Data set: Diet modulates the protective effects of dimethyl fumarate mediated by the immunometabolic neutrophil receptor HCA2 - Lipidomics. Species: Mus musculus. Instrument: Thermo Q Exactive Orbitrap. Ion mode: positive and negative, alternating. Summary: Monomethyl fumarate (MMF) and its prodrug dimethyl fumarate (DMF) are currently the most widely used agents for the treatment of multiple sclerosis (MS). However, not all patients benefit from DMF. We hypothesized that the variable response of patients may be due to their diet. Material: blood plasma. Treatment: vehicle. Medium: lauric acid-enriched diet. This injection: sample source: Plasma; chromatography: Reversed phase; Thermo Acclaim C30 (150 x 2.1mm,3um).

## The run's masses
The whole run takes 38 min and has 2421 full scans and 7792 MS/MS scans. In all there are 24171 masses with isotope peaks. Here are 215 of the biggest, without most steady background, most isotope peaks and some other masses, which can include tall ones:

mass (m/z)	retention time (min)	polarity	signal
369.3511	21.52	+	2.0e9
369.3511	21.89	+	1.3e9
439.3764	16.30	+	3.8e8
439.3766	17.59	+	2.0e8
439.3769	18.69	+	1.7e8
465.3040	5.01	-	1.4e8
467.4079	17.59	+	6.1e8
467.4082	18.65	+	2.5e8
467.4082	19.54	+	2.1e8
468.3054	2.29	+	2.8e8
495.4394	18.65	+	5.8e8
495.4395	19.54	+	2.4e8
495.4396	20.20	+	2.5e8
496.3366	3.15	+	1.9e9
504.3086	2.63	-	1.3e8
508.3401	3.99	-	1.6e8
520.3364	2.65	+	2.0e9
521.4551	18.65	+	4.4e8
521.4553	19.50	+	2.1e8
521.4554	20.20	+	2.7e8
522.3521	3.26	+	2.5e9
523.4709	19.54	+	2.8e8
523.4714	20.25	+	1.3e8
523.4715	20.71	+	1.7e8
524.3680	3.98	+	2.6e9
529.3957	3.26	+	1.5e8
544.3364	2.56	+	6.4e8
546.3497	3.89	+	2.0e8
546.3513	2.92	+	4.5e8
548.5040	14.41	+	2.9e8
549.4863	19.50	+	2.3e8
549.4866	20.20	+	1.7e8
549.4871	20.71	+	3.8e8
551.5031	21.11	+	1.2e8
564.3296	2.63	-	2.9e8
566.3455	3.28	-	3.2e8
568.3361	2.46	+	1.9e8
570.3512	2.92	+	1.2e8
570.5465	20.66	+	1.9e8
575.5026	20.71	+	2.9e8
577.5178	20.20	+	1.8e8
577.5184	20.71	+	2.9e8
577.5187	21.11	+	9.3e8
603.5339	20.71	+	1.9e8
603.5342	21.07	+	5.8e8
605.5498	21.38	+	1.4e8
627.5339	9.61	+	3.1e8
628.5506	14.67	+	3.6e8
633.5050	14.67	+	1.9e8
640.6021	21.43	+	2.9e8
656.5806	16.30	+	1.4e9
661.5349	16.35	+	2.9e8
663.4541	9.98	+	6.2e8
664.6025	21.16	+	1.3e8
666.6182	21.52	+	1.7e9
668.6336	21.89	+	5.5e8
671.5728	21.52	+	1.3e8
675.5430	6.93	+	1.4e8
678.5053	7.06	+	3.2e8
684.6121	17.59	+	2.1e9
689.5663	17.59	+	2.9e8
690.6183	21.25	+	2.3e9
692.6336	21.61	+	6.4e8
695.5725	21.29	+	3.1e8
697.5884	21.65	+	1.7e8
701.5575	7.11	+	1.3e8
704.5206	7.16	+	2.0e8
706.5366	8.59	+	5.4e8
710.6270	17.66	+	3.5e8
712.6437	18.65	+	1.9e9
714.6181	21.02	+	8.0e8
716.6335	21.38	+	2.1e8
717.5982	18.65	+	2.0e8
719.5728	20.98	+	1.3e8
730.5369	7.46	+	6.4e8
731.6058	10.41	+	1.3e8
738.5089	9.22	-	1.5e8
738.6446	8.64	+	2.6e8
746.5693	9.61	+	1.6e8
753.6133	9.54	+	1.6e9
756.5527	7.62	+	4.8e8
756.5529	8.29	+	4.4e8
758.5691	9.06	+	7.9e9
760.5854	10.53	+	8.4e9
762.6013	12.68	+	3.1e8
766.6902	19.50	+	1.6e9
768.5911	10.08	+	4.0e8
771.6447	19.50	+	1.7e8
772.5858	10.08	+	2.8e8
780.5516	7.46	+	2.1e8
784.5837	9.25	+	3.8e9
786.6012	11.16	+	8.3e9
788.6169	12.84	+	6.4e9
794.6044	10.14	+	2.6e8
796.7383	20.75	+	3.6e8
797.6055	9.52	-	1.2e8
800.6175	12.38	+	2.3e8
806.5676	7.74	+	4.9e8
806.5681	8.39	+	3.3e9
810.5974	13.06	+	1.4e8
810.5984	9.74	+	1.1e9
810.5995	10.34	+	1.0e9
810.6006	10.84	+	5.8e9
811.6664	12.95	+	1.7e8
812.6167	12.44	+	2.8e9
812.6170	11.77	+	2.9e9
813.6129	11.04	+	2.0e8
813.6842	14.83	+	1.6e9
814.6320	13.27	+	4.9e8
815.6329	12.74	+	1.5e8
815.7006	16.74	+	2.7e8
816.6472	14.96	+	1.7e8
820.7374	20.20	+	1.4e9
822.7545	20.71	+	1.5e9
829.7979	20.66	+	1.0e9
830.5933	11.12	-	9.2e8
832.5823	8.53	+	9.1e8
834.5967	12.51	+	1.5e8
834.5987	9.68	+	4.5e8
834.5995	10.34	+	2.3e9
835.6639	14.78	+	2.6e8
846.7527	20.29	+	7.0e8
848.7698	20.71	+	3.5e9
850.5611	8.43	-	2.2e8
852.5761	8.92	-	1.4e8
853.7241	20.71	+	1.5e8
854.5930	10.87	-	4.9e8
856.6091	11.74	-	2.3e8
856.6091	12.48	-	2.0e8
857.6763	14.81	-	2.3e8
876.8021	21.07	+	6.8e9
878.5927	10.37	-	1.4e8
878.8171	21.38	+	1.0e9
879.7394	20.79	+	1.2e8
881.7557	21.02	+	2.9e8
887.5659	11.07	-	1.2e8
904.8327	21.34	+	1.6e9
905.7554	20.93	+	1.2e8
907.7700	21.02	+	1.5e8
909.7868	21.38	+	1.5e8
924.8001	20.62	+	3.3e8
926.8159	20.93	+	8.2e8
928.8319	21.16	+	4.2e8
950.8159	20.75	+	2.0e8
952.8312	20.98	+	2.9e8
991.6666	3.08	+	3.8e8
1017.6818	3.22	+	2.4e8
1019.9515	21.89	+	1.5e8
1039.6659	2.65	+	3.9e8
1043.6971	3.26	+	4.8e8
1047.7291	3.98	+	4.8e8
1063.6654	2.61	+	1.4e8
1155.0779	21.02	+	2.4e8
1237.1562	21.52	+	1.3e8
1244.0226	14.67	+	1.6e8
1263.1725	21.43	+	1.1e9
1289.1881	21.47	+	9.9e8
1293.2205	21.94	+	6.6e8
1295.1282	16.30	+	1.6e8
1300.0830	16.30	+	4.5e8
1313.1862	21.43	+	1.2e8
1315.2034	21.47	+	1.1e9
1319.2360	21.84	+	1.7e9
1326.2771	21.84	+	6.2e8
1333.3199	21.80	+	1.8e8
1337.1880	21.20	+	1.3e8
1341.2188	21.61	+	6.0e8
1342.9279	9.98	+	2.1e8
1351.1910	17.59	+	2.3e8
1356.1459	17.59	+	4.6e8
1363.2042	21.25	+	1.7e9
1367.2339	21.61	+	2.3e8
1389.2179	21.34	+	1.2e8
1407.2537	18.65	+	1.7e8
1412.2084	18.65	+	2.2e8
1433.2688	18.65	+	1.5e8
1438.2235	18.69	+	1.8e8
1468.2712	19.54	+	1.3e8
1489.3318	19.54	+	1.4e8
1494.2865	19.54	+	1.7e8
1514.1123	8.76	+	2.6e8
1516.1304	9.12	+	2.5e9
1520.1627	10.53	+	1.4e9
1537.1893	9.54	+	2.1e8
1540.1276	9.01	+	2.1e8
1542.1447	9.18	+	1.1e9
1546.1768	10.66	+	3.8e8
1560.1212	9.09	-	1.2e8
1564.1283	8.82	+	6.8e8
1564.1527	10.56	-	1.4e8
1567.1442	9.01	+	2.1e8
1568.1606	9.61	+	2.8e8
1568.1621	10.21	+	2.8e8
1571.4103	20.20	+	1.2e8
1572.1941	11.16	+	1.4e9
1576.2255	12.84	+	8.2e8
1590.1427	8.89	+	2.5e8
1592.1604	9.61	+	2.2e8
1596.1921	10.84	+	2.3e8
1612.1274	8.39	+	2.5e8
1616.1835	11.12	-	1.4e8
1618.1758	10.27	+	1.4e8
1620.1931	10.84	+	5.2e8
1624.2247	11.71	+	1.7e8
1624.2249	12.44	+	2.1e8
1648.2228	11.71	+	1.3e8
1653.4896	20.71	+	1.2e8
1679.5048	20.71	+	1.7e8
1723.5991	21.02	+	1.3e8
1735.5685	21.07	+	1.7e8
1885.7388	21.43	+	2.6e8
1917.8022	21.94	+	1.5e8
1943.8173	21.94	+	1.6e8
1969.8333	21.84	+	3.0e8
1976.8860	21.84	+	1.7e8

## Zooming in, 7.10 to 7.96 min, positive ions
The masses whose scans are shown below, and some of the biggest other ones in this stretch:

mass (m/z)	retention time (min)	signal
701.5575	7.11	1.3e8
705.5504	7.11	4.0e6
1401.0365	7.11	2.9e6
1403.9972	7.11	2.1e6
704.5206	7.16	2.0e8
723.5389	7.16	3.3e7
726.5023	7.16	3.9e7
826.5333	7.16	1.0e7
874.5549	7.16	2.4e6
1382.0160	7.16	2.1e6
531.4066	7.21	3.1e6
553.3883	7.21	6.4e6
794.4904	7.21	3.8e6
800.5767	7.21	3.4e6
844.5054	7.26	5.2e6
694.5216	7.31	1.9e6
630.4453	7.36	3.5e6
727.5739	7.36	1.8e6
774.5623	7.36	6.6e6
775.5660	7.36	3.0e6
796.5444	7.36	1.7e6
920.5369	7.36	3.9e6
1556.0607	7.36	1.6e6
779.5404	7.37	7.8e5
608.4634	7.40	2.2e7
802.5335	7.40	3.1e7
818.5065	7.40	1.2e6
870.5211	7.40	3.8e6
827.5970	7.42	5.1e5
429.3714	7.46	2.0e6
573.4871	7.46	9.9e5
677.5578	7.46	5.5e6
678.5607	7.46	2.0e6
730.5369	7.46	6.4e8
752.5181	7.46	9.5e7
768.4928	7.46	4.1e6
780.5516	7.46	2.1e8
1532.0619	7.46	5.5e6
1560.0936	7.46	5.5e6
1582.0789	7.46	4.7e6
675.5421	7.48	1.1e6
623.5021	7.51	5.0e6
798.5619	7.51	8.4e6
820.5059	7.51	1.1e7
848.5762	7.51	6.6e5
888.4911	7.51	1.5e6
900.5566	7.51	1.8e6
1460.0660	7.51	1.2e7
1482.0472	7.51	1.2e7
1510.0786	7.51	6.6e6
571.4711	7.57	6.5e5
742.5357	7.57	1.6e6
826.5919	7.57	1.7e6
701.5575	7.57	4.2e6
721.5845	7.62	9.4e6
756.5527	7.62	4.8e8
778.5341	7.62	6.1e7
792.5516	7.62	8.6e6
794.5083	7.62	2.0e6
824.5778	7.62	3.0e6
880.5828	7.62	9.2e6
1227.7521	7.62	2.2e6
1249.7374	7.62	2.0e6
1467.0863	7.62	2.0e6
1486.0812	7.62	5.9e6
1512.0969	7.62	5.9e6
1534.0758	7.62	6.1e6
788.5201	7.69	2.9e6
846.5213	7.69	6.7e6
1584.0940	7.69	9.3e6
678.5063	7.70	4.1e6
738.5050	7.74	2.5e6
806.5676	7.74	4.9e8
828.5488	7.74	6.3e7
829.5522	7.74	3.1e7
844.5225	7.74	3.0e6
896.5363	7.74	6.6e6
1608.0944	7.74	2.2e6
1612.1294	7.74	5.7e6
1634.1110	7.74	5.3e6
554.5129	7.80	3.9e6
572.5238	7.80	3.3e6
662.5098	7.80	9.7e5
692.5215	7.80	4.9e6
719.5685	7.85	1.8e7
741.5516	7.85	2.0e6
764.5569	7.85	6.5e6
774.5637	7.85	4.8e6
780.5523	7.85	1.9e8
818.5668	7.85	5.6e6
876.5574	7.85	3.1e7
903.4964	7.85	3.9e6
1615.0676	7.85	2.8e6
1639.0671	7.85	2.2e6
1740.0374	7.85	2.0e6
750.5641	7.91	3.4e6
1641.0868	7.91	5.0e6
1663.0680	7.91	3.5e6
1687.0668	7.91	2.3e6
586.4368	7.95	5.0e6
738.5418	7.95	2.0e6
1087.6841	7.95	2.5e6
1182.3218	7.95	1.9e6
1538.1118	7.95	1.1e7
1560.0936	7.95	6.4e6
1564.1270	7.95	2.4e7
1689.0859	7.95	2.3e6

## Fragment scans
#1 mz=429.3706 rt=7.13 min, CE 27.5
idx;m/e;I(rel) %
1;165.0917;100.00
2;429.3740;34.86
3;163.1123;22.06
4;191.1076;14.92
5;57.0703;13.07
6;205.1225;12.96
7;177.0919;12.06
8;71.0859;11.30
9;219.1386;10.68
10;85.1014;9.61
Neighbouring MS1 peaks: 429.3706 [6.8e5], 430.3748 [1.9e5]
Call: Ion formula C29H49O2+; adduct and structure open. Estimated probability 0.99. Likely class: Prenol lipids.
Chance of each structure: Cc1c(C)c2c(c(C)c1O)C=CC(C)(CCCC(C)CCCC(C)CCCC(C)C)O2 as [M+H]+: 12% | Tocopherylquinone, CC1=C(C)C(=O)C(CCC(C)(O)CCCC(C)CCCC(C)CCCC(C)C)=C(C)C1=O as [M+H-H2O]+: 9% | Cc1c(C)c2c(c(C)c1O)CCC(C)(CCCC(C)CCCC(C)CCCC(C)(C)O)O2 as [M+H-H2O]+: 4% | 13-hydroxy-alpha-tocopherol, Cc1c(C)c2c(c(C)c1O)CCC(C)(CCCC(C)CCCC(C)CCCC(C)CO)O2 as [M+H-H2O]+: 3% | not listed: 72%
Peak formulas, by exact mass: 57.0703 C4H9+ | 71.0859 C5H11+ | 85.1014 C6H13+ | 163.1123 C11H15O+ | 165.0917 C10H13O2+ | 177.0919 C11H13O2+ | 191.1076 C12H15O2+ | 205.1225 C13H17O2+ | 219.1386 C14H19O2+ | 429.3740 precursor

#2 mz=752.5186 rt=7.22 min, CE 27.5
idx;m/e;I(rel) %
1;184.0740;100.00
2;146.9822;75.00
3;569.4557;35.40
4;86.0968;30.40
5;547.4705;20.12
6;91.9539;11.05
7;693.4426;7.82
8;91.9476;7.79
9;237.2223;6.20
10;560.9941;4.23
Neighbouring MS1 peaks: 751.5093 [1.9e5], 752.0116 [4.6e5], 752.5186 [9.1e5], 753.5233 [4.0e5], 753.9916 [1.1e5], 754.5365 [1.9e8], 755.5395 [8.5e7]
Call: Ion formula C40H76NNaO8P+; adduct and structure open. Estimated probability 0.98. Likely class: Glycerophospholipids.
Peak formulas, by exact mass: 86.0968 C5H12N+ | 146.9822 C2H5NaO4P+ | 237.2223 C16H29O+ | 693.4426 C37H67NaO8P+ (C3H9N lost)

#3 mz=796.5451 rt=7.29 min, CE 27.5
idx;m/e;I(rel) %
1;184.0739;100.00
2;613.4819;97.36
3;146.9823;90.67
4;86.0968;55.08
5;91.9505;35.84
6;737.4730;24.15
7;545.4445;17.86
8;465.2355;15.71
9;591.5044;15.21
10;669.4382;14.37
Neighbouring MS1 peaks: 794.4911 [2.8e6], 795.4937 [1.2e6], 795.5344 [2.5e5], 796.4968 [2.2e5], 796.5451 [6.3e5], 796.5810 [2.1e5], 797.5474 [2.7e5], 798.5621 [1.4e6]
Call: Ion formula C42H80NNaO9P+; adduct and structure open. Estimated probability 0.94. Likely class: Glycerophospholipids. Another ion of the same compound would help confirm this.
Peak formulas, by exact mass: 86.0968 C5H12N+ | 146.9823 C2H5NaO4P+ | 737.4730 C39H71NaO9P+ (C3H9N lost)

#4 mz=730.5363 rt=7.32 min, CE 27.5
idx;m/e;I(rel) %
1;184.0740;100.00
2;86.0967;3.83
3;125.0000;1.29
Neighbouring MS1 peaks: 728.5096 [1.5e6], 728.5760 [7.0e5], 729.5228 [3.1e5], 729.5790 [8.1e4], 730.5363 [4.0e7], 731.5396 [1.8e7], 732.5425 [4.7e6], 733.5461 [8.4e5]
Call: Comes out with scan 2, and the two masses fit one molecule, C40H76NO8P, as [M+Na]+ there and [M+H]+ here. The ion is then C40H77NO8P+.
Peak formulas, by exact mass: 184.0740 C5H15NO4P+

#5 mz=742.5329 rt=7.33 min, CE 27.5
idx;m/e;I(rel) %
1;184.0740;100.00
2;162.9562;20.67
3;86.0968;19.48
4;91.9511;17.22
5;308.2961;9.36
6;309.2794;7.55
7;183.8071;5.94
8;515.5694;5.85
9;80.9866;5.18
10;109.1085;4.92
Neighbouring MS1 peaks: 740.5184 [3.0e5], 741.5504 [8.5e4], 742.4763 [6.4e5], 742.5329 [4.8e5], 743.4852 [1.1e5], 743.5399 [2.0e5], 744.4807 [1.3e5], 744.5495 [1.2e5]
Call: Ion formula probably C41H77NO8P+. The spectrum may be mixed.
Peak formulas, by exact mass: 86.0968 C5H12N+ | 184.0740 C5H15NO4P+ | 308.2961 C20H38NO+ | 309.2794 C20H37O2+

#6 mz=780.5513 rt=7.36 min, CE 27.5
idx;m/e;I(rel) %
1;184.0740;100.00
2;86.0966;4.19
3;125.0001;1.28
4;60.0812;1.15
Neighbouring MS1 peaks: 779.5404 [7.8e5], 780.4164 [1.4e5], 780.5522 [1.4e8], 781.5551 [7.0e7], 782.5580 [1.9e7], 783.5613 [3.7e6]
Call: C44H79NO8P+; most likely C44H78NO8P as [M+H]+. No structure assigned. Estimated probability 1.00. Likely class: Glycerophospholipids.
Peak formulas, by exact mass: 86.0966 C5H12N+ | 184.0740 C5H15NO4P+

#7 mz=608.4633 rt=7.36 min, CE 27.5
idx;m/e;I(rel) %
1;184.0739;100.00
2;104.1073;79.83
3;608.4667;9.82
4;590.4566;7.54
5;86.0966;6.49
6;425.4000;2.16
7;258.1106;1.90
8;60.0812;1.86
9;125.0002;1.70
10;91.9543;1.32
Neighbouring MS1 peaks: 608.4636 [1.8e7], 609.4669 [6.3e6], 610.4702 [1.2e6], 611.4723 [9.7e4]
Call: Lipid: LPC 24:0 (C32H66NO7P, [M+H]+).
Peak formulas, by exact mass: 86.0966 C5H12N+ | 104.1073 C5H14NO+ | 184.0739 C5H15NO4P+ | 590.4566 C32H65NO6P+ (H2O lost) | 608.4667 precursor

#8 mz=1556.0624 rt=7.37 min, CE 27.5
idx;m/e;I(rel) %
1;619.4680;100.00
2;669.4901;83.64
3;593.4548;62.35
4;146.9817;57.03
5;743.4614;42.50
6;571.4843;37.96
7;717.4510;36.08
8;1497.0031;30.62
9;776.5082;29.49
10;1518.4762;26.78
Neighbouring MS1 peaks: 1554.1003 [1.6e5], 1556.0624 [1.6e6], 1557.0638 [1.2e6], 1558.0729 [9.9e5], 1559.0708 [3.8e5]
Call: Ion formula probably C88H153N2O16P2+. Another ion of the same compound would help confirm this. Some main peaks are unassigned, so the spectrum may be mixed.

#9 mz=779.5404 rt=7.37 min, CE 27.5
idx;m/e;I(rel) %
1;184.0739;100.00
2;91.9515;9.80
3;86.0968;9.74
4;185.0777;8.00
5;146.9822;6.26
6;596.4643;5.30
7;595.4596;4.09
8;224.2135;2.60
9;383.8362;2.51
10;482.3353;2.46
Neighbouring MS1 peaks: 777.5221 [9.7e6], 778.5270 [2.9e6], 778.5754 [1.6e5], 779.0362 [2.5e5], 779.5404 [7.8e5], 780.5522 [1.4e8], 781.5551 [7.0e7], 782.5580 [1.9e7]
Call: Probably PC 36:6, C44H76NO8P, as [M+H]+. The selected precursor is its M+1 isotope peak. Estimated probability 0.76.

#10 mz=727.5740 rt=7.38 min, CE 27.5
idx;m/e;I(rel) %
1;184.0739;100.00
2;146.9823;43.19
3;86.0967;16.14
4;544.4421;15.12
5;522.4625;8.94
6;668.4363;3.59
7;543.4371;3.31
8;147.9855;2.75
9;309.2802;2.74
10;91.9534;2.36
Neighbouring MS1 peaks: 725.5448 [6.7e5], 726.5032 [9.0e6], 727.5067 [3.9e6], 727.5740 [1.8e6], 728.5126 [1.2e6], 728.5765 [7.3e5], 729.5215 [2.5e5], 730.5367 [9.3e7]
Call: C41H80N2O6P+; most likely C41H79N2O6P as [M+H]+. No structure assigned. Estimated probability 0.92. Likely class: Sphingolipids. This scan alone may not settle the call. The spectrum may be mixed.
Peak formulas, by exact mass: 86.0967 C5H12N+ | 184.0739 C5H15NO4P+ | 522.4625 C29H65NO4P+

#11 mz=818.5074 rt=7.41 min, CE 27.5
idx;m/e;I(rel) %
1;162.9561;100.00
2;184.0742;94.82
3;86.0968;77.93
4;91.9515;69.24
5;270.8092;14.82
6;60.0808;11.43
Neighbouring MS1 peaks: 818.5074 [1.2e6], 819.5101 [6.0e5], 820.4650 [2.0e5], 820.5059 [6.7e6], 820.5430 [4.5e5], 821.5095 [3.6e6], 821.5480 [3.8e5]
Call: Comes out with scan 6, and together they fit one molecule, C44H78NO8P, as [M+H]+ there and [M+K]+ here. Probably PC 36:5, C44H78NO8P, as [M+K]+. Another ion of the same compound would help confirm this. Estimated probability 0.89.
Peak formulas, by exact mass: 60.0808 C3H10N+ | 86.0968 C5H12N+ | 162.9561 C2H5KO4P+

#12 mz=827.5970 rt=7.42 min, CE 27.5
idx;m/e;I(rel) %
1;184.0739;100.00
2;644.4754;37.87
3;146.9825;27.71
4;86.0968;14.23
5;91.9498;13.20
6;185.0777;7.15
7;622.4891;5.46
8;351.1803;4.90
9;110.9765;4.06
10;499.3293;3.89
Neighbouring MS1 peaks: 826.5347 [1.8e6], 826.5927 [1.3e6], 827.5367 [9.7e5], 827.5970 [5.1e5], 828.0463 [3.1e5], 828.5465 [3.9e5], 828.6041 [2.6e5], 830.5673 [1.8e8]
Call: Probably PC 38:4;O, C46H84NO9P, as [M+H]+. The selected precursor is its M+1 isotope peak. Estimated probability 0.72. The spectrum may be mixed.

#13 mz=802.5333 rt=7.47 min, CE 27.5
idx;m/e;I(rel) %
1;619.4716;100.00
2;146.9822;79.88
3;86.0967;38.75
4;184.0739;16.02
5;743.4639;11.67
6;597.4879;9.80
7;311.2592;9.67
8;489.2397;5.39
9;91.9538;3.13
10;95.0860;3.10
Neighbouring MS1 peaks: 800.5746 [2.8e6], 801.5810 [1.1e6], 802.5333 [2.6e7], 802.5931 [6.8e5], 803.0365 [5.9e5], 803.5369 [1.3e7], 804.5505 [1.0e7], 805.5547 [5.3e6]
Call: Elutes with scan 11, and the two masses fit one molecule, C44H78NO8P, as [M+K]+ there and [M+Na]+ here. That would make the ion C44H78NNaO8P+.
Peak formulas, by exact mass: 86.0967 C5H12N+ | 146.9822 C2H5NaO4P+ | 489.2397 C25H39NaO6P+ | 743.4639 C41H69NaO8P+ (C3H9N lost)

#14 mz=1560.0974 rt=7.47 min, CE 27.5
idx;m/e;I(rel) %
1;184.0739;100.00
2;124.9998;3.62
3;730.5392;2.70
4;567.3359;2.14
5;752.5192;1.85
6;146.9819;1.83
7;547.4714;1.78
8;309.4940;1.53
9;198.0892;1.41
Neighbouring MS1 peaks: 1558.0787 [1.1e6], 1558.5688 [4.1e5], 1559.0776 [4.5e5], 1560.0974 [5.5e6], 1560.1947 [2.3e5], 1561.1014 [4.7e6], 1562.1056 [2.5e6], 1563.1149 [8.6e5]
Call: Elutes with scan 11, and together they fit one molecule, C44H78NO8P, as [M+K]+ there and [2M+H]+ here. [2M+H]+ of PC 36:5, C44H78NO8P. Another ion of the same compound would help confirm this. Estimated probability 0.91.
Peak formulas, by exact mass: 184.0739 C5H15NO4P+

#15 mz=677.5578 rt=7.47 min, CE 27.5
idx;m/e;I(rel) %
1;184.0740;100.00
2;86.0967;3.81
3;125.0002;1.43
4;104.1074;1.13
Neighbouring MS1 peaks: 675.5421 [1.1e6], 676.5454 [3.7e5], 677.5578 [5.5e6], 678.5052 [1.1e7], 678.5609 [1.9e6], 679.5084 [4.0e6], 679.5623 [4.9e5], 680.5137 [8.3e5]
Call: C37H78N2O6P+; most likely C37H77N2O6P as [M+H]+. No structure assigned. Estimated probability 0.93. Likely class: Sphingolipids.
Peak formulas, by exact mass: 184.0740 C5H15NO4P+

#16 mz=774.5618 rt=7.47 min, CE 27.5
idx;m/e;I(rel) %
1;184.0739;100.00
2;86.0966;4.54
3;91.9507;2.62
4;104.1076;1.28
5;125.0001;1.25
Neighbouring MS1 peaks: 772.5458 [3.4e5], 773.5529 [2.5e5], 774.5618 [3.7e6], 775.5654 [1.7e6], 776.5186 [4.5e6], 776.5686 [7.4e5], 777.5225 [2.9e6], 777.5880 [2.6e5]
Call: Probably PC 34:2;O, C42H80NO9P, as [M+H]+. Estimated probability 0.86.
Peak formulas, by exact mass: 86.0966 C5H12N+ | 184.0739 C5H15NO4P+

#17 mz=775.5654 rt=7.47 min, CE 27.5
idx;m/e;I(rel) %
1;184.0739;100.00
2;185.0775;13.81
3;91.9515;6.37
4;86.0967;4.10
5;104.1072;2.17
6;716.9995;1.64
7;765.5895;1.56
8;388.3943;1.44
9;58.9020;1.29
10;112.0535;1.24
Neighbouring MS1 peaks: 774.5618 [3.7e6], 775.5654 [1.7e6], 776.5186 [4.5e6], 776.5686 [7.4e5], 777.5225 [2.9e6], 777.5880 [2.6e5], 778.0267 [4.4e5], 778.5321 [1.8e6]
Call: Probably PC 34:2;O, C42H80NO9P, as [M+H]+. The selected precursor is its M+1 isotope peak. Estimated probability 0.80.

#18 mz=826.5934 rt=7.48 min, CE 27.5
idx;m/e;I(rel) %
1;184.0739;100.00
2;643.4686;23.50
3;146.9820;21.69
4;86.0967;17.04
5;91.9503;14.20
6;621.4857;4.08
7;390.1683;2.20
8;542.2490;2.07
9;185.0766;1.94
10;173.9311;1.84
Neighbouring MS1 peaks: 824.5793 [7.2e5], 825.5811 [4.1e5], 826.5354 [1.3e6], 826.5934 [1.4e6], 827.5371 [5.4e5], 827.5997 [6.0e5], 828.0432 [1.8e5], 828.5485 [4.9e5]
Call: Probably PC 38:4;O, C46H84NO9P, as [M+H]+. This scan alone may not settle the call. Estimated probability 0.72.
Peak formulas, by exact mass: 86.0967 C5H12N+ | 184.0739 C5H15NO4P+ | 621.4857 C34H70O7P+ | 643.4686 C36H68O7P+ (C10H17NO2 lost)

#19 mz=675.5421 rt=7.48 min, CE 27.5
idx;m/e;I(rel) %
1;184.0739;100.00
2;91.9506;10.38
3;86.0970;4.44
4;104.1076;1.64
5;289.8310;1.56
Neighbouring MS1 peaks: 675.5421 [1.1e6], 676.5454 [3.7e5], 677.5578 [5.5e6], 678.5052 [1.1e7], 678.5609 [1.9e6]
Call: sphingomyelin; SM 32:1;O2; C37H75N2O6P; [M+H]+.
Peak formulas, by exact mass: 86.0970 C5H12N+ | 184.0739 C5H15NO4P+

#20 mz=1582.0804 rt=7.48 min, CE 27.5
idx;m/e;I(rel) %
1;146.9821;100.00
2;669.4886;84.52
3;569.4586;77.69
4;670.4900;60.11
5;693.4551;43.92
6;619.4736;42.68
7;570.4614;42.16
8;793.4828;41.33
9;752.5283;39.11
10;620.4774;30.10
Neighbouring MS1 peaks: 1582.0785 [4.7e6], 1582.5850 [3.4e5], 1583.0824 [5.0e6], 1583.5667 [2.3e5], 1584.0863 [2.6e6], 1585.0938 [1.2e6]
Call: Ion formula probably C88H156N2NaO16P2+. Another ion of the same compound would help confirm this. Some main peaks are unassigned, so the spectrum may be mixed.

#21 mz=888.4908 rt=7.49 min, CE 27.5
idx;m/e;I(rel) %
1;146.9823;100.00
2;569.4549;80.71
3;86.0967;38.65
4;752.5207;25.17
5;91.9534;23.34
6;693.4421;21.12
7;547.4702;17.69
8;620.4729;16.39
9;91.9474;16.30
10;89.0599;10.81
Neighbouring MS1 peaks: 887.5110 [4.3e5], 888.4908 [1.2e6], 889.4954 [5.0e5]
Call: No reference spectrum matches. No confident formula. Fragments with one fitting formula: 89.0599 C4H9O2+, 86.0967 C5H12N+.

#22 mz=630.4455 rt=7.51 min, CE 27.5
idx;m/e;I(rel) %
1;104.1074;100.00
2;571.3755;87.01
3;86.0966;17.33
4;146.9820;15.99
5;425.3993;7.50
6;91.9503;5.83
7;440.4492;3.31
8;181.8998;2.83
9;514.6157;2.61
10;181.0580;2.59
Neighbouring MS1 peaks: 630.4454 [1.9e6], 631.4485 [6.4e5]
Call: Elutes with scan 7, and the two masses fit one molecule, C32H66NO7P, as [M+H]+ there and [M+Na]+ here. Probably LPC 24:0, C32H66NO7P, as [M+Na]+. Estimated probability 0.76.
Peak formulas, by exact mass: 86.0966 C5H12N+ | 104.1074 C5H14NO+ | 146.9820 C2H5NaO4P+ | 425.3993 C27H53O3+ | 571.3755 C29H57NaO7P+ (C3H9N lost)

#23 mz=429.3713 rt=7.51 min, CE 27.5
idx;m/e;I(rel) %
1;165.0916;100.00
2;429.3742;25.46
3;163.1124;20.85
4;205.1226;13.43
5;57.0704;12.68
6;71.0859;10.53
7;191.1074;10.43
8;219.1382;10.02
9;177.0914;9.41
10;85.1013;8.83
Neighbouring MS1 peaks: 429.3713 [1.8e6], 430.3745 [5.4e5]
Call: Ion formula C29H49O2+; adduct and structure open. Estimated probability 0.99. Likely class: Prenol lipids.
Chance of each structure: Cc1c(C)c2c(c(C)c1O)C=CC(C)(CCCC(C)CCCC(C)CCCC(C)C)O2 as [M+H]+: 12% | Tocopherylquinone, CC1=C(C)C(=O)C(CCC(C)(O)CCCC(C)CCCC(C)CCCC(C)C)=C(C)C1=O as [M+H-H2O]+: 9% | Cc1c(C)c2c(c(C)c1O)CCC(C)(CCCC(C)CCCC(C)CCCC(C)(C)O)O2 as [M+H-H2O]+: 4% | 13-hydroxy-alpha-tocopherol, Cc1c(C)c2c(c(C)c1O)CCC(C)(CCCC(C)CCCC(C)CCCC(C)CO)O2 as [M+H-H2O]+: 3% | not listed: 72%
Peak formulas, by exact mass: 57.0704 C4H9+ | 71.0859 C5H11+ | 85.1013 C6H13+ | 163.1124 C11H15O+ | 165.0916 C10H13O2+ | 177.0914 C11H13O2+ | 191.1074 C12H15O2+ | 205.1226 C13H17O2+ | 219.1382 C14H19O2+ | 429.3742 precursor

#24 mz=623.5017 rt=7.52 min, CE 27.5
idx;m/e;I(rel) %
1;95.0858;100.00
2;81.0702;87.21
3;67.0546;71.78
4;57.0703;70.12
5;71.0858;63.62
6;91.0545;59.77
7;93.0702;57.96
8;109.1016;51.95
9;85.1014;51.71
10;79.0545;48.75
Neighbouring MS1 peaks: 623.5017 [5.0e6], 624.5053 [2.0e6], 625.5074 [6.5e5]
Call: Ion formula probably C41H67O4+.
Peak formulas, by exact mass: 57.0703 C4H9+ | 67.0546 C5H7+ | 71.0858 C5H11+ | 79.0545 C6H7+ | 81.0702 C6H9+ | 85.1014 C6H13+ | 91.0545 C7H7+ | 93.0702 C7H9+ | 95.0858 C7H11+ | 109.1016 C8H13+

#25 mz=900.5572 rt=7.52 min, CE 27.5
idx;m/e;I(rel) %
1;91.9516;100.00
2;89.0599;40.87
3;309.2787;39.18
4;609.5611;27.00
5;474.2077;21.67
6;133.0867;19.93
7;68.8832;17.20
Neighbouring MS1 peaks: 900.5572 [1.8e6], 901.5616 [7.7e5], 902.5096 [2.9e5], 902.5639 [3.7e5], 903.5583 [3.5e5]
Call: Ion formula probably C47H83NO13P+. Another ion of the same compound would help confirm this. Estimated probability 0.75.
Peak formulas, by exact mass: 309.2787 C20H37O2+ | 609.5611 C42H73O2+

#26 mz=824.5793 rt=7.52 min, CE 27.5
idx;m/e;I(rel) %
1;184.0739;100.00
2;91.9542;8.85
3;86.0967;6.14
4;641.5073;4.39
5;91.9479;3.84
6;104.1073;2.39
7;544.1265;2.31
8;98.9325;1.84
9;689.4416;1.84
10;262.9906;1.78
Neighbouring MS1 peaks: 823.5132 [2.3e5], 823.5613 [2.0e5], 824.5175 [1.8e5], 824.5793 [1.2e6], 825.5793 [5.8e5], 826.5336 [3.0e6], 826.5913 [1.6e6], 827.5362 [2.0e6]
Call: A weak lead: PC 38:5;O, C46H82NO9P, [M+H]+. This spectrum alone may not be enough to confirm it. Estimated probability 0.51.
Peak formulas, by exact mass: 86.0967 C5H12N+ | 184.0739 C5H15NO4P+ | 641.5073 C41H70O3P+ (C5H13NO6 lost)

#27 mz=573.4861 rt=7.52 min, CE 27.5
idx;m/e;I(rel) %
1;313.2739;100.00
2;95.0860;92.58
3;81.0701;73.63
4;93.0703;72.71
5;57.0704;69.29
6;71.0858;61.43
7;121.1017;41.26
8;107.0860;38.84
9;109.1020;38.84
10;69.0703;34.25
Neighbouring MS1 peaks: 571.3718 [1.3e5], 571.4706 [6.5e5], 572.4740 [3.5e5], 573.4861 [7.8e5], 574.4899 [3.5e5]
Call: Ion formula probably C37H65O4+. Estimated probability 0.88.
Peak formulas, by exact mass: 57.0704 C4H9+ | 69.0703 C5H9+ | 71.0858 C5H11+ | 81.0701 C6H9+ | 93.0703 C7H9+ | 95.0860 C7H11+ | 107.0860 C8H11+ | 109.1020 C8H13+ | 121.1017 C9H13+ | 313.2739 C19H37O3+

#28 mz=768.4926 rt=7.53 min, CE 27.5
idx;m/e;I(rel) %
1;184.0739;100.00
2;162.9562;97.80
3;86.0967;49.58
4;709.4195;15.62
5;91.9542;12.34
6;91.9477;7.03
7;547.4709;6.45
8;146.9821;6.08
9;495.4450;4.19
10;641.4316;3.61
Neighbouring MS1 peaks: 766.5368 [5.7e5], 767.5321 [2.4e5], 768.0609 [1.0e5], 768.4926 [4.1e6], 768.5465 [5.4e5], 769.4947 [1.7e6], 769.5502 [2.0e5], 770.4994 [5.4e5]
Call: This mass peaks at the same time as that of scan 2, and the two masses fit one molecule, C40H76NO8P, as [M+Na]+ there and [M+K]+ here. The ion is then C40H76KNO8P+.
Peak formulas, by exact mass: 86.0967 C5H12N+ | 162.9562 C2H5KO4P+ | 547.4709 C35H63O4+ | 709.4195 C37H67KO8P+ (C3H9N lost)

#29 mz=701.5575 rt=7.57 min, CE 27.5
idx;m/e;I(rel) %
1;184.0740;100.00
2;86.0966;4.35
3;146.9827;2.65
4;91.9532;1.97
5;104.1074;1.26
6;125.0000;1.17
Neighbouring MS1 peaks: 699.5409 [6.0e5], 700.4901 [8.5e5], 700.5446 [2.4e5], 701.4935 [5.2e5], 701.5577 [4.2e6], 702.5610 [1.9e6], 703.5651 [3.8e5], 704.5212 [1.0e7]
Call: C39H78N2O6P+; most likely C39H77N2O6P as [M+H]+. No structure assigned. Estimated probability 1.00. Likely class: Sphingolipids.
Peak formulas, by exact mass: 86.0966 C5H12N+ | 184.0740 C5H15NO4P+

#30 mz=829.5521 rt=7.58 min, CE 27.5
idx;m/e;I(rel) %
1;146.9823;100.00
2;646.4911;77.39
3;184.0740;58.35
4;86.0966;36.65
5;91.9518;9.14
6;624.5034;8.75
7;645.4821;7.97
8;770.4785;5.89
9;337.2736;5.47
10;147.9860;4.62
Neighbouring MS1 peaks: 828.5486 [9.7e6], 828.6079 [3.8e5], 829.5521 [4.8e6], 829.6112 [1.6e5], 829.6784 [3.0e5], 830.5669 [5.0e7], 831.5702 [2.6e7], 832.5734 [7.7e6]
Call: Probably PC 38:6, C46H80NO8P, as [M+Na]+. The selected precursor is its M+1 isotope peak. Estimated probability 0.74.

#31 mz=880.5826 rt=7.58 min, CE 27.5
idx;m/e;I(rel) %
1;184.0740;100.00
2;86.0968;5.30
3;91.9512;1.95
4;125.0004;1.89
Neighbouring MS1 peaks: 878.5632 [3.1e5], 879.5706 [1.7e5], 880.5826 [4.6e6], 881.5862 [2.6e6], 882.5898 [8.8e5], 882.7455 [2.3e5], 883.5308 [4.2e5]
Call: Ion formula probably C52H83NO8P+. Estimated probability 0.88. Likely class: Glycerophospholipids.
Peak formulas, by exact mass: 86.0968 C5H12N+ | 184.0740 C5H15NO4P+

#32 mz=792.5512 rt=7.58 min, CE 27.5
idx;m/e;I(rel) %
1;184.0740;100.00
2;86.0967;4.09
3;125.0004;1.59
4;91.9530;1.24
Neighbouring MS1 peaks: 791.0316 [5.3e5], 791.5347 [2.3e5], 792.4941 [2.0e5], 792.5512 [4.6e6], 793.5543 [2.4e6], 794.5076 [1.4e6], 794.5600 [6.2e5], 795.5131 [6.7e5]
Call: Ion formula probably C45H79NO8P+.
Peak formulas, by exact mass: 86.0967 C5H12N+ | 184.0740 C5H15NO4P+

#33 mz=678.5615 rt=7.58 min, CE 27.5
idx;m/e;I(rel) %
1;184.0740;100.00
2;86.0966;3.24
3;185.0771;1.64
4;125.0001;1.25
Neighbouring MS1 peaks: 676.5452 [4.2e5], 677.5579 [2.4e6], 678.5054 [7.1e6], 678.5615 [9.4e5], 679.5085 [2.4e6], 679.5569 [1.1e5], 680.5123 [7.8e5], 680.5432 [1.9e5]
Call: Probably SM 32:0;O2, C37H77N2O6P, as [M+H]+. The selected precursor is its M+1 isotope peak. Estimated probability 0.75. The spectrum may be mixed.

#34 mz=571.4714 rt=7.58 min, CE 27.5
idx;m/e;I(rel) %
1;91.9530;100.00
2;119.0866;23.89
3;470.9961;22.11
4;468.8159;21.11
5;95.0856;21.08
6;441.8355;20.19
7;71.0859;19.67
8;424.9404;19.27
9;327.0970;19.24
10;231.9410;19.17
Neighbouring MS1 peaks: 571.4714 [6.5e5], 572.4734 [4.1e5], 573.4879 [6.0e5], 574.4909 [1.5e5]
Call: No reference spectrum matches. No confident formula. Fragments with one fitting formula: 119.0866 C9H11+, 71.0859 C5H11+.

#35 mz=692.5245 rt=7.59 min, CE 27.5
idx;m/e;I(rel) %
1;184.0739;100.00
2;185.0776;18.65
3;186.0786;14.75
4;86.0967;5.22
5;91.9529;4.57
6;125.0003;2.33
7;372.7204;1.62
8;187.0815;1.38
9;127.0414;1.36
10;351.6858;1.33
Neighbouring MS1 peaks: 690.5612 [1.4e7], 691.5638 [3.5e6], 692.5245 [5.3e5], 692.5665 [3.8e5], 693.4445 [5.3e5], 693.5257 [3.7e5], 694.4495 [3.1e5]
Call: PC 29:0, C37H74NO8P, [M+H]+; phosphatidylcholine by its class-specific fragments.
Peak formulas, by exact mass: 86.0967 C5H12N+ | 184.0739 C5H15NO4P+

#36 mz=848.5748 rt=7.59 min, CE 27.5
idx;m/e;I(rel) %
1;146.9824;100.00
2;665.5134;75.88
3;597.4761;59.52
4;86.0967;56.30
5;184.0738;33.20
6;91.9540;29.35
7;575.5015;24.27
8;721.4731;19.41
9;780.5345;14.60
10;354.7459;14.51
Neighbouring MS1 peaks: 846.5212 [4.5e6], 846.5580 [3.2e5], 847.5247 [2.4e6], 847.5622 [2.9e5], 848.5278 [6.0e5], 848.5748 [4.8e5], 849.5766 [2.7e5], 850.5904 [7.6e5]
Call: Appears at about the same time as scan 18, and together they fit one molecule, C46H84NO9P, as [M+H]+ there and [M+Na]+ here. A weak lead: PC 38:4;O, C46H84NO9P, [M+Na]+. Estimated probability 0.55. The spectrum may be mixed.
Peak formulas, by exact mass: 86.0967 C5H12N+ | 146.9824 C2H5NaO4P+

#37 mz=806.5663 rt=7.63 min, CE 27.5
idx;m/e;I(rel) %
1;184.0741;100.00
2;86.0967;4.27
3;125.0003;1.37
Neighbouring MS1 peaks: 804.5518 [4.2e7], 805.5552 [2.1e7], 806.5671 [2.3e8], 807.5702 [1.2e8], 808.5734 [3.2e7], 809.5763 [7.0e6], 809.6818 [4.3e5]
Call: [M+H]+ of PC 38:6, C46H80NO8P. Estimated probability 0.96.
Peak formulas, by exact mass: 86.0967 C5H12N+ | 184.0741 C5H15NO4P+

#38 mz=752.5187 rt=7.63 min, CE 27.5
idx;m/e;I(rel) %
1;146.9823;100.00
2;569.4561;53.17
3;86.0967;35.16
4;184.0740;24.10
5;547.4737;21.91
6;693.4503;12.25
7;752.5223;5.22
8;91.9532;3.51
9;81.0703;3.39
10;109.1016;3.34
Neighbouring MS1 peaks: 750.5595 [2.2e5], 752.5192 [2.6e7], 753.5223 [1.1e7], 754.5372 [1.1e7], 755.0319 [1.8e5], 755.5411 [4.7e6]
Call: Appears at about the same time as scan 28, and together they fit one molecule, C40H76NO8P, as [M+K]+ there and [M+Na]+ here. The ion is then C40H76NNaO8P+.
Peak formulas, by exact mass: 86.0967 C5H12N+ | 146.9823 C2H5NaO4P+ | 693.4503 C37H67NaO8P+ (C3H9N lost) | 752.5223 precursor

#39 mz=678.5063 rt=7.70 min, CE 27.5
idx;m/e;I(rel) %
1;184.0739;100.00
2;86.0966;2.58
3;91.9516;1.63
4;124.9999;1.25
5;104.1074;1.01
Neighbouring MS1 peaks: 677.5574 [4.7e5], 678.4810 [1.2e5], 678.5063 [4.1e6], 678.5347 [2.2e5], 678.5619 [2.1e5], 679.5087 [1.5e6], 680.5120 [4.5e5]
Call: PC 28:0, C36H72NO8P, [M+H]+; phosphatidylcholine by its class-specific fragments.
Peak formulas, by exact mass: 184.0739 C5H15NO4P+

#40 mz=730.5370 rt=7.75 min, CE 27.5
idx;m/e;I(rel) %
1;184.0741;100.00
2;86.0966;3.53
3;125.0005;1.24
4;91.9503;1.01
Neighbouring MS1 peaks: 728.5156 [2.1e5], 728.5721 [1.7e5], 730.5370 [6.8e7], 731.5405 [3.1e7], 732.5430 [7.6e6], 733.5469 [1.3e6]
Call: This mass peaks at the same time as that of scan 28, and the two masses fit one molecule, C40H76NO8P, as [M+K]+ there and [M+H]+ here. So this ion is probably C40H77NO8P+.
Peak formulas, by exact mass: 184.0741 C5H15NO4P+

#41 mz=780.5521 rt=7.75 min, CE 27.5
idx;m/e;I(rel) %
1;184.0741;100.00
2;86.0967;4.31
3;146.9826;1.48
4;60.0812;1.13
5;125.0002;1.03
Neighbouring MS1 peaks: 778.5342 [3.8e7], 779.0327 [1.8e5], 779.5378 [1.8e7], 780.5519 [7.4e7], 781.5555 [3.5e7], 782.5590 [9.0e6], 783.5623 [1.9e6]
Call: phosphatidylcholine; PC 36:5; C44H78NO8P; [M+H]+.
Peak formulas, by exact mass: 86.0967 C5H12N+ | 184.0741 C5H15NO4P+

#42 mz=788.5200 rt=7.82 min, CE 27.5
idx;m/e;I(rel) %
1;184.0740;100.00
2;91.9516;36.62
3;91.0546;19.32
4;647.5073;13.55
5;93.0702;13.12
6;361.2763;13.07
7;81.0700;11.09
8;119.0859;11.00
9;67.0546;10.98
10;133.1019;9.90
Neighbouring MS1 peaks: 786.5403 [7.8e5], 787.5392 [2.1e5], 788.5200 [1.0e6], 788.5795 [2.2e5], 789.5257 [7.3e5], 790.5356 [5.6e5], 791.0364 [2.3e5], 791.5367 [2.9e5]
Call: Ion formula C40H80KNO9P+; adduct and structure open. Another ion of the same compound would help confirm this. Estimated probability 0.94.
Peak formulas, by exact mass: 67.0546 C5H7+ | 81.0700 C6H9+ | 91.0546 C7H7+ | 93.0702 C7H9+ | 119.0859 C9H11+ | 133.1019 C10H13+ | 361.2763 C23H37O3+

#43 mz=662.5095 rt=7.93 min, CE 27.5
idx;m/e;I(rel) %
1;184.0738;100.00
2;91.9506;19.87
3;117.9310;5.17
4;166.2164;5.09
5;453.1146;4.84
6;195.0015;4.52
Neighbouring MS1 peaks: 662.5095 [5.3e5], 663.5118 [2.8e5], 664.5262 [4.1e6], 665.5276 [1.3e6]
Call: Level 3: PC O-28:1 | C36H72NO7P | [M+H]+.
Peak formulas, by exact mass: 184.0738 C5H15NO4P+

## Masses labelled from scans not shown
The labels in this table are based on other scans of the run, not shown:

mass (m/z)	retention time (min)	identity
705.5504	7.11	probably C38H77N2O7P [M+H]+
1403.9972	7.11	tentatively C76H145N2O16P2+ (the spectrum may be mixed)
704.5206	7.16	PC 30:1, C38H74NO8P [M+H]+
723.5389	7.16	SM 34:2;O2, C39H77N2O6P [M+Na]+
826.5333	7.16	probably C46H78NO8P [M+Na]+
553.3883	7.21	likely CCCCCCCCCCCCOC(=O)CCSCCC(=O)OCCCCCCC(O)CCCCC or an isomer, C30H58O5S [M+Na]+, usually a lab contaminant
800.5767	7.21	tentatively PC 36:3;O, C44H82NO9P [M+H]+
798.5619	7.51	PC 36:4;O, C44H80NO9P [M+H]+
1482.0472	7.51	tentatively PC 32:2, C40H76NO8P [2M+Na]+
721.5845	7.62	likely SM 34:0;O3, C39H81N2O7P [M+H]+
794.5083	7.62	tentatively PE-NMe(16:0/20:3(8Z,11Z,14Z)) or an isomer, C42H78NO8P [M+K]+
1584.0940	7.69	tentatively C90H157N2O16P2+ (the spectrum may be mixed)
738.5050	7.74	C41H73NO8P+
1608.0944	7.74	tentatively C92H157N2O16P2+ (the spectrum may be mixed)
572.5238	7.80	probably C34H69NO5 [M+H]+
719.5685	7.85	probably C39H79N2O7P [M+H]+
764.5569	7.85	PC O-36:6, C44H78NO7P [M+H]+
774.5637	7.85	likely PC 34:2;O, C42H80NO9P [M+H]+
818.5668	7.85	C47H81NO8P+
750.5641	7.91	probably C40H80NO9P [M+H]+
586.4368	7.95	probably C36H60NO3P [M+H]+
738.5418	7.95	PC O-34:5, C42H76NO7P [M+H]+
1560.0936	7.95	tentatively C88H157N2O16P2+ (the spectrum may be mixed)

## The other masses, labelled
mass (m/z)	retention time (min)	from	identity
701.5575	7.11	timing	probably [M+H]+ of the molecule that gives 723.5389 (SM 34:2;O2)
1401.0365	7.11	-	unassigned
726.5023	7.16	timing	probably [M+Na]+ of the molecule that gives 704.5206 (PC 30:1)
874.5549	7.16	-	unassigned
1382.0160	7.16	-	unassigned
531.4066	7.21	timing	probably [M+H]+ of the molecule that gives 553.3883 (likely CCCCCCCCCCCCOC(=O)CCSCCC(=O)OCCCCCCC(O)CCCCC or an isomer), usually a lab contaminant
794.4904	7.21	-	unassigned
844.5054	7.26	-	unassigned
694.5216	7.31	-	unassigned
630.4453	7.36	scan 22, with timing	probably [M+Na]+ of the molecule that gives 608.4634 (LPC 24:0)
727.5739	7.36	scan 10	probably C41H79N2O6P [M+H]+ (the spectrum may be mixed)
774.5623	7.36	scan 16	likely PC 34:2;O, C42H80NO9P [M+H]+
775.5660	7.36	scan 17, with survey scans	probably an isotope peak of 774.5623
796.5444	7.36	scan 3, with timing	probably [M+Na]+ of the molecule that gives 774.5623 (likely PC 34:2;O)
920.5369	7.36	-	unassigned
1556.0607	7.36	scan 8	tentatively C88H153N2O16P2+ (the spectrum may be mixed)
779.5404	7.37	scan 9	perhaps an isotope peak of C44H77NO8P+
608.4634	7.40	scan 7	LPC 24:0, C32H66NO7P [M+H]+
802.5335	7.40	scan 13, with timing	probably [M+Na]+ of the molecule that gives 818.5065 (likely PC 36:5)
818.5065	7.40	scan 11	likely PC 36:5, C44H78NO8P [M+K]+
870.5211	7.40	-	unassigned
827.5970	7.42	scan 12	perhaps an isotope peak of C46H85NO9P+
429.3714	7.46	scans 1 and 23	C29H49O2+
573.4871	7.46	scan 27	tentatively C37H65O4+
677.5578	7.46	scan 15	probably C37H77N2O6P [M+H]+
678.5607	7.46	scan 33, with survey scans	probably an isotope peak of 677.5578
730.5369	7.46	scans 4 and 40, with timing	probably [M+H]+ of the molecule that gives 1482.0472 (tentatively PC 32:2)
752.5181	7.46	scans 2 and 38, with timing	probably [M+Na]+ of the molecule that gives 1482.0472 (tentatively PC 32:2)
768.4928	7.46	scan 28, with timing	probably [M+K]+ of the molecule that gives 1482.0472 (tentatively PC 32:2)
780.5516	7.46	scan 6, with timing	probably [M+H]+ of the molecule that gives 818.5065 (likely PC 36:5)
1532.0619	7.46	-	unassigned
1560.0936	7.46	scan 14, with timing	probably [2M+H]+ of the molecule that gives 818.5065 (likely PC 36:5)
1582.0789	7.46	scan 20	tentatively C88H156N2NaO16P2+ (the spectrum may be mixed)
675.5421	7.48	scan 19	SM 32:1;O2, C37H75N2O6P [M+H]+
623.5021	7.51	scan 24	tentatively C41H67O4+
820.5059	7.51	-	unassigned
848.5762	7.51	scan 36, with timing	probably [M+Na]+ of the molecule that gives 826.5919 (likely PC 38:4;O)
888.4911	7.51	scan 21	unassigned
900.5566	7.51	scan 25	tentatively C47H83NO13P+
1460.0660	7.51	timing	probably [2M+H]+ of the molecule that gives 1482.0472 (tentatively PC 32:2)
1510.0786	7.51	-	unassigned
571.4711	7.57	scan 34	unassigned
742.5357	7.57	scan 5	tentatively C41H77NO8P+ (the spectrum may be mixed)
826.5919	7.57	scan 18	likely PC 38:4;O, C46H84NO9P [M+H]+
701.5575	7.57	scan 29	probably C39H77N2O6P [M+H]+
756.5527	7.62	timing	probably [M+H]+ of the molecule that gives 794.5083 (tentatively PE-NMe(16:0/20:3(8Z,11Z,14Z)) or an isomer)
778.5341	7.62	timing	probably [M+Na]+ of the molecule that gives 794.5083 (tentatively PE-NMe(16:0/20:3(8Z,11Z,14Z)) or an isomer)
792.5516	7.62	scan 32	tentatively C45H79NO8P+
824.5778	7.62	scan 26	tentatively PC 38:5;O, C46H82NO9P [M+H]+
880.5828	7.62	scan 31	tentatively C52H83NO8P+
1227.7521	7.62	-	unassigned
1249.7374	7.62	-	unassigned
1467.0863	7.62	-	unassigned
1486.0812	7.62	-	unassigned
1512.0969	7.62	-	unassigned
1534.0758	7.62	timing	probably [2M+Na]+ of the molecule that gives 794.5083 (tentatively PE-NMe(16:0/20:3(8Z,11Z,14Z)) or an isomer)
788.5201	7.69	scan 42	probably C40H80KNO9P+
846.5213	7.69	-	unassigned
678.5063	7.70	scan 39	PC 28:0, C36H72NO8P [M+H]+
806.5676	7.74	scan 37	PC 38:6, C46H80NO8P [M+H]+
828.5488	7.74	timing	probably [M+Na]+ of the molecule that gives 806.5676 (PC 38:6)
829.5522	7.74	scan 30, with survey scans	probably an isotope peak of 828.5488
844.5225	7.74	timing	probably [M+K]+ of the molecule that gives 806.5676 (PC 38:6)
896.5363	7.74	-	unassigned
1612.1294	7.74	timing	probably [2M+H]+ of the molecule that gives 806.5676 (PC 38:6)
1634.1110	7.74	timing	probably [2M+Na]+ of the molecule that gives 806.5676 (PC 38:6)
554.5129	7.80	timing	probably [M+H-H2O]+ of the molecule that gives 572.5238 (C34H69NO5)
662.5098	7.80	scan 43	PC O-28:1, C36H72NO7P [M+H]+
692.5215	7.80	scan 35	PC 29:0, C37H74NO8P [M+H]+
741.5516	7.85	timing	probably [M+Na]+ of the molecule that gives 719.5685 (C39H79N2O7P)
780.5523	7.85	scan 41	PC 36:5, C44H78NO8P [M+H]+
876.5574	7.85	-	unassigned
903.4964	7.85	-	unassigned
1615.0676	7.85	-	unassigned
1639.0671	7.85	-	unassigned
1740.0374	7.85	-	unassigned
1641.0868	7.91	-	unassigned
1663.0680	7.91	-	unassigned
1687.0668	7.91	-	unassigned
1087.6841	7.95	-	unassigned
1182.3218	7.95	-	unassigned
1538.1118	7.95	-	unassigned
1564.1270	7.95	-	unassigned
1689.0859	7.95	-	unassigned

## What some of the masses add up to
- At 7.16 min, 2 masses probably come from one molecule, PC 30:1 (C38H74NO8P): 704.5206 [M+H]+ and 726.5023 [M+Na]+.
- At 7.16 min, 2 masses probably come from one molecule, SM 34:2;O2 (C39H77N2O6P): 723.5389 [M+Na]+ and 701.5575 [M+H]+.
- At 7.21 min, 2 masses probably come from one molecule, likely CCCCCCCCCCCCOC(=O)CCSCCC(=O)OCCCCCCC(O)CCCCC or an isomer (C30H58O5S), usually a lab contaminant: 553.3883 [M+Na]+ and 531.4066 [M+H]+.
- At 7.36 min, 2 masses probably come from one molecule, likely PC 34:2;O (C42H80NO9P): 774.5623 [M+H]+ and 796.5444 [M+Na]+.
- At 7.40 min, 2 masses probably come from one molecule, LPC 24:0 (C32H66NO7P): 608.4634 [M+H]+ and 630.4453 [M+Na]+.
- At 7.40 min, 4 masses probably come from one molecule, likely PC 36:5 (C44H78NO8P): 818.5065 [M+K]+, 780.5516 [M+H]+, 802.5335 [M+Na]+ and 1560.0936 [2M+H]+.
- At 7.51 min, 5 masses probably come from one molecule, tentatively PC 32:2 (C40H76NO8P): 1482.0472 [2M+Na]+, 730.5369 [M+H]+, 752.5181 [M+Na]+, 768.4928 [M+K]+ and 1460.0660 [2M+H]+.
- At 7.57 min, 2 masses probably come from one molecule, likely PC 38:4;O (C46H84NO9P): 826.5919 [M+H]+ and 848.5762 [M+Na]+.
- At 7.62 min, 4 masses probably come from one molecule, tentatively PE-NMe(16:0/20:3(8Z,11Z,14Z)) or an isomer (C42H78NO8P): 794.5083 [M+K]+, 756.5527 [M+H]+, 778.5341 [M+Na]+ and 1534.0758 [2M+Na]+.
- At 7.74 min, 5 masses probably come from one molecule, PC 38:6 (C46H80NO8P): 806.5676 [M+H]+, 828.5488 [M+Na]+, 844.5225 [M+K]+, 1612.1294 [2M+H]+ and 1634.1110 [2M+Na]+.
- At 7.80 min, 2 masses probably come from one molecule, C34H69NO5: 572.5238 [M+H]+ and 554.5129 [M+H-H2O]+.
- At 7.85 min, 2 masses probably come from one molecule, C39H79N2O7P: 719.5685 [M+H]+ and 741.5516 [M+Na]+.